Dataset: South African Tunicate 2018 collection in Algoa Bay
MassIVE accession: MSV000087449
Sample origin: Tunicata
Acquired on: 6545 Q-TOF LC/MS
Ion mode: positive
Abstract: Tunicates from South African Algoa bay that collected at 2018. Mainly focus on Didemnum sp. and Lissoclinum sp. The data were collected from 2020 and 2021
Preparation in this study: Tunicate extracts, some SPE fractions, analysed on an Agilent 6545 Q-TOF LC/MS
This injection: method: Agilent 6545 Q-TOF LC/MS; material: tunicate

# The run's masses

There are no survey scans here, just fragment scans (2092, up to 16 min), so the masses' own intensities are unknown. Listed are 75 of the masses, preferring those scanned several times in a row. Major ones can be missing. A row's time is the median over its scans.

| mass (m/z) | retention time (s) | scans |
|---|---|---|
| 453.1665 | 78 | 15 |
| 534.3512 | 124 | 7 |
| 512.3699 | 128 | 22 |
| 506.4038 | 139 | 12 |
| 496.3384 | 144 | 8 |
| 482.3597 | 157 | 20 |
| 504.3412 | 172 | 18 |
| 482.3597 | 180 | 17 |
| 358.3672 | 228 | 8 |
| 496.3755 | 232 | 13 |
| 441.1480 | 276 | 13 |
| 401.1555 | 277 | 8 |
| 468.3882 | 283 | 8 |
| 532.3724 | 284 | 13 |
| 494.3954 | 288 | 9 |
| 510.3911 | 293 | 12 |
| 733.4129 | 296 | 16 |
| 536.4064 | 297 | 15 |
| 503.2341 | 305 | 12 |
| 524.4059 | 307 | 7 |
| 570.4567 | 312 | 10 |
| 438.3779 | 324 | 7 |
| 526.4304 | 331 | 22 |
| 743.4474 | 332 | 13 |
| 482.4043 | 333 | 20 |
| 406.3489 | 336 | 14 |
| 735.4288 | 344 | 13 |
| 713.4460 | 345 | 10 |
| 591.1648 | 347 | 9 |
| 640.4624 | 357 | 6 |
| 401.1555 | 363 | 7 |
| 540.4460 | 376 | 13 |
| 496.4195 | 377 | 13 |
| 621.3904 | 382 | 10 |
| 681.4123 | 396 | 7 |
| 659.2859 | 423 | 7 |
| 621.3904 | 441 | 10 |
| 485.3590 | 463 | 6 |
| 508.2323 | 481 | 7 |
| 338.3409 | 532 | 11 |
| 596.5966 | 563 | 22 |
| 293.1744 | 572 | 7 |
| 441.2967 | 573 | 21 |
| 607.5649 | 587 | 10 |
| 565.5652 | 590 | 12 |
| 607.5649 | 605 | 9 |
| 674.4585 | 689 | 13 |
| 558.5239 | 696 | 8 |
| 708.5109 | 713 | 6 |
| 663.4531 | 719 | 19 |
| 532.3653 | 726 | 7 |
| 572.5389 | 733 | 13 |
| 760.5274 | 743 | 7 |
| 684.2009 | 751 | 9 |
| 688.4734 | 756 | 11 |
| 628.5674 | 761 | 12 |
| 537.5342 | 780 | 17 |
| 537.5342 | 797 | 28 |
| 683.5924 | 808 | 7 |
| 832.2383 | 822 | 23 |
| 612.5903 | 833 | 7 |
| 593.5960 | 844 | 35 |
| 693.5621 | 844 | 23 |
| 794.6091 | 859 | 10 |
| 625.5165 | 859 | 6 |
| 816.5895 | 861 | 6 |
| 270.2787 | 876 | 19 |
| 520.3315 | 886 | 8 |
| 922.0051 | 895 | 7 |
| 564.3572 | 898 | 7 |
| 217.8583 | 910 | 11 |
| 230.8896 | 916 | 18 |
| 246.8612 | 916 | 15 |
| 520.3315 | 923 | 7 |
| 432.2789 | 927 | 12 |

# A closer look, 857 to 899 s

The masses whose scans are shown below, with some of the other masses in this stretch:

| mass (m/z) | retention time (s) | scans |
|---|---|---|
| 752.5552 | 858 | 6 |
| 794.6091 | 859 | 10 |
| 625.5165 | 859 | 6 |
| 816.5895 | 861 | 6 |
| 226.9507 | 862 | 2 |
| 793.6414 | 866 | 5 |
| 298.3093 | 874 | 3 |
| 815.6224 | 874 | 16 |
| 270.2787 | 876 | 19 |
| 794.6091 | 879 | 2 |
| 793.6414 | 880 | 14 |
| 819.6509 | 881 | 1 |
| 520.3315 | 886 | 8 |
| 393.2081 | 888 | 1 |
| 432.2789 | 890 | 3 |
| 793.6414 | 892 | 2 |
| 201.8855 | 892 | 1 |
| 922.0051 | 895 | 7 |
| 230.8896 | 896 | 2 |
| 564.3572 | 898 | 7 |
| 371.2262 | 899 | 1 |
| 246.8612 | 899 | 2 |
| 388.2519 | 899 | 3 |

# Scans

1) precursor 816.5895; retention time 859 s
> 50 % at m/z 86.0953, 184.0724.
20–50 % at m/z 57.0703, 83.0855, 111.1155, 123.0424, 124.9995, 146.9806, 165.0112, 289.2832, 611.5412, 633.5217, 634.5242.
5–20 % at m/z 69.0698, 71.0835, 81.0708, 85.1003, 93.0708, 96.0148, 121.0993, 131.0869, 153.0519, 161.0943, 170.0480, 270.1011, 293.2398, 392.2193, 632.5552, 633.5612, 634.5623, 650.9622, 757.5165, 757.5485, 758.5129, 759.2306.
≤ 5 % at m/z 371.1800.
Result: The ion is C46H84NNaO7P+. Class: Glycerophospholipids. This ion alone may not settle the call.
Fragment ions:
  57.0703 C4H9+
  69.0698 C5H9+
  81.0708 C6H9+
  83.0855 C6H11+
  85.1003 C6H13+
  123.0424 C5H8NaO2+
  153.0519 C6H10NaO3+
  161.0943 C9H14NaO+
  611.5412 C41H71O3+
  757.5165 C43H75NaO7P+ (C3H9N lost)
  758.5129 C42H74NNaO7P+ (C4H10 lost)

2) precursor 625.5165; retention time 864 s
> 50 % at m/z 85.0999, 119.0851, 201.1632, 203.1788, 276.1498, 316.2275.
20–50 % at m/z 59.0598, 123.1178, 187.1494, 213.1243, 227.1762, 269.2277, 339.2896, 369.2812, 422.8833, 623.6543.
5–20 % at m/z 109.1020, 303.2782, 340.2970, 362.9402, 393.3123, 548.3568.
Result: By mass alone: 119.0851 C9H11+, 109.1020 C8H13+, 59.0598 C2H7N2+.

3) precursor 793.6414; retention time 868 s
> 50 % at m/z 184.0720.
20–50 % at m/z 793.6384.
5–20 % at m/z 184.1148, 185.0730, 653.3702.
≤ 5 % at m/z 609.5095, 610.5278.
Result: Ion C43H90N2O8P+, likely [M+NH4]+ of C43H86NO8P; structure open.
Fragment ions:
  793.6384 C43H90N2O8P+ (precursor)

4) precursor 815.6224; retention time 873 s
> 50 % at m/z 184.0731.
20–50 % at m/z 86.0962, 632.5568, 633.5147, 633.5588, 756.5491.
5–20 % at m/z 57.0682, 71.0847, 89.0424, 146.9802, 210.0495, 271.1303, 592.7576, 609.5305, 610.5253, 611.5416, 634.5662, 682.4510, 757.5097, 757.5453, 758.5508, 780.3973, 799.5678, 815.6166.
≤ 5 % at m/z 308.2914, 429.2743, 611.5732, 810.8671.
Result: Best ion formula, uncertain: C43H89N2NaO8P+. This ion alone may not settle the call.
Fragment ions:
  71.0847 C5H11+
  86.0962 C5H12N+
  210.0495 C4H14NNaO5P+
  308.2914 C18H39NNaO+
  609.5305 C33H74N2O5P+
  632.5568 C38H75NNaO4+
  756.5491 C40H80NNaO8P+ (C3H9N lost)
  757.5453 C39H79N2NaO8P+ (C4H10 lost)
  815.6166 C43H89N2NaO8P+ (precursor)

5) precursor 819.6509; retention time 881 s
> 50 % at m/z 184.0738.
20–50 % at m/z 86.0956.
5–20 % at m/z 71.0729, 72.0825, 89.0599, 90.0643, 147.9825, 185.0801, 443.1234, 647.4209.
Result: By mass alone: 89.0599 C4H9O2+, 86.0956 C5H12N+.

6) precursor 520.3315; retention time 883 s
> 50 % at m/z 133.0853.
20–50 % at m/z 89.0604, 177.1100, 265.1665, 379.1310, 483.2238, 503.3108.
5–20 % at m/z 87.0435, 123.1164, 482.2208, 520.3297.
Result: The ion is C22H50NO12+. Class: Organooxygen compounds.
Fragment ions:
  87.0435 C4H7O2+
  89.0604 C4H9O2+
  123.1164 C9H15+
  133.0853 C6H13O3+
  265.1665 C15H23NO3+•
  520.3297 C22H50NO12+ (precursor)

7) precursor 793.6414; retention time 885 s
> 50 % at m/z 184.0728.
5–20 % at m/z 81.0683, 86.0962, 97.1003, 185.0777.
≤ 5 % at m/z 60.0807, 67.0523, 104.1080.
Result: Ion C43H90N2O8P+, likely [M+NH4]+ of C43H86NO8P; structure open. Class: Glycerophospholipids.
Fragment ions:
  60.0807 C3H10N+
  86.0962 C5H12N+
  97.1003 C7H13+
  184.0728 C5H15NO4P+

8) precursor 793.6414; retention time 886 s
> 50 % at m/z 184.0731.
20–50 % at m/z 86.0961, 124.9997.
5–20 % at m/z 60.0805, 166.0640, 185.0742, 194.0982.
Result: Ion C43H90N2O8P+, likely [M+NH4]+ of C43H86NO8P; structure open. Class: Glycerophospholipids.
Fragment ions:
  60.0805 C3H10N+
  86.0961 C5H12N+
  124.9997 C2H6O4P+
  166.0640 C12H8N+
  184.0731 C5H15NO4P+

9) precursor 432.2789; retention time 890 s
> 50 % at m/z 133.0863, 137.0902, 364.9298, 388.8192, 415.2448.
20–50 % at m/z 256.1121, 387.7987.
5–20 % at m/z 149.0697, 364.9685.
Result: Best ion formula, uncertain: C18H42NO10+. This scan alone may not settle the call. Some main peaks are unassigned, so the spectrum may be mixed.

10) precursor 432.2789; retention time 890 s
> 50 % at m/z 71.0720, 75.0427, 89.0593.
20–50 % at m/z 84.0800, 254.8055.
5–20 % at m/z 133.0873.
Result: Best ion formula, uncertain: C18H42NO10+. This scan alone may not settle the call.
Fragment ions:
  89.0593 C4H9O2+

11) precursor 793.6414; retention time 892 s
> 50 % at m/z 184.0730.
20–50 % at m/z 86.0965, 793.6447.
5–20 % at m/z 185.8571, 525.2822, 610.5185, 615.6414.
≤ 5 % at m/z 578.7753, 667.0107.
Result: Best ion formula, uncertain: C43H90N2O8P+. Class: Glycerophospholipids.
Fragment ions:
  86.0965 C5H12N+
  184.0730 C5H15NO4P+
  610.5185 C33H73NO6P+
  793.6447 C43H90N2O8P+ (precursor)

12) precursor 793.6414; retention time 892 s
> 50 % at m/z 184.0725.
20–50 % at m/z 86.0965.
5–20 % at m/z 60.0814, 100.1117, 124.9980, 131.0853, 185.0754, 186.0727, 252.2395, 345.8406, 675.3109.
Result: Ion C43H90N2O8P+, likely [M+NH4]+ of C43H86NO8P; structure open. Class: Glycerophospholipids.
Fragment ions:
  60.0814 C3H10N+
  86.0965 C5H12N+
  100.1117 C6H14N+
  124.9980 C4HN2O3+
  131.0853 C10H11+
  184.0725 C5H15NO4P+

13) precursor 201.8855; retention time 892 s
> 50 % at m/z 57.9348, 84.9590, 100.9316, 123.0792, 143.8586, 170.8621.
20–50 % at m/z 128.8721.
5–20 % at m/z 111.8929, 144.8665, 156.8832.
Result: Likely inorganic or metal-containing ion.

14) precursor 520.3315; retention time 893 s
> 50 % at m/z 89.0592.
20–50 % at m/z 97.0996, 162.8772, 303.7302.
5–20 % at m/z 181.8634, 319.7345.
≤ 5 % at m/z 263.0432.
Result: [M+NH4]+ of C22H46O12, probably undecaethylene glycol, OCCOCCOCCOCCOCCOCCOCCOCCOCCOCCOCCO. Some main peaks are unassigned, so the spectrum may be mixed.

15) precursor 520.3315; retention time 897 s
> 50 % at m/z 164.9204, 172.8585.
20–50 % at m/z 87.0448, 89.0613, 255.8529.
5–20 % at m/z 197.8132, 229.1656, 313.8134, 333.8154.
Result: Best ion formula, uncertain: C22H50NO12+. Some main peaks are unassigned, so the spectrum may be mixed.

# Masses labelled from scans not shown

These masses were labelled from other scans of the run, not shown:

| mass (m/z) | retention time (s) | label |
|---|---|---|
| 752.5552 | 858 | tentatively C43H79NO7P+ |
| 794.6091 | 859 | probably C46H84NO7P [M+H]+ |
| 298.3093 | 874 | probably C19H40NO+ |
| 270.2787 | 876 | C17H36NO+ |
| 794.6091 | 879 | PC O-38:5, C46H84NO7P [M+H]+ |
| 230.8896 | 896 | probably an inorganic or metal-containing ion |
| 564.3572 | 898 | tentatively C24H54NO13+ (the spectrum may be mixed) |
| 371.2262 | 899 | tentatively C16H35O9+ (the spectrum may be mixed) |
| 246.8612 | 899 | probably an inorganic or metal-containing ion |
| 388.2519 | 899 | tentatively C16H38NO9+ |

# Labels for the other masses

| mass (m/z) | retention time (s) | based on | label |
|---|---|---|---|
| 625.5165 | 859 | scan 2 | unknown |
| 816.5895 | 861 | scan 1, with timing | probably [M+Na]+ of the molecule that gives 794.6091 (C46H84NO7P) |
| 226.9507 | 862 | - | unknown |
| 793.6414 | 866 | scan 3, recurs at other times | probably C43H86NO8P [M+NH4]+ (perhaps background, or a peak's tail) |
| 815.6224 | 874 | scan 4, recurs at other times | tentatively C43H89N2NaO8P+ (perhaps background, or a peak's tail) |
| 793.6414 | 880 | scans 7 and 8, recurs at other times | probably C43H86NO8P [M+NH4]+ (perhaps background, or a peak's tail) |
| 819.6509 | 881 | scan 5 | unknown |
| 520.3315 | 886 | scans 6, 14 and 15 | likely undecaethylene glycol, C22H46O12 [M+NH4]+ (the spectrum may be mixed), usually a lab contaminant |
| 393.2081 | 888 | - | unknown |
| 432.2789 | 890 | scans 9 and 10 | tentatively C18H42NO10+ (the spectrum may be mixed) |
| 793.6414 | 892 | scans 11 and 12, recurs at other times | probably C43H86NO8P [M+NH4]+ (perhaps background, or a peak's tail) |
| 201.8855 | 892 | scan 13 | probably an inorganic or metal-containing ion |
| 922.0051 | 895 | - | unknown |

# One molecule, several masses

- At 859 s, 2 masses probably come from one molecule, C46H84NO7P: 794.6091 [M+H]+ and 816.5895 [M+Na]+.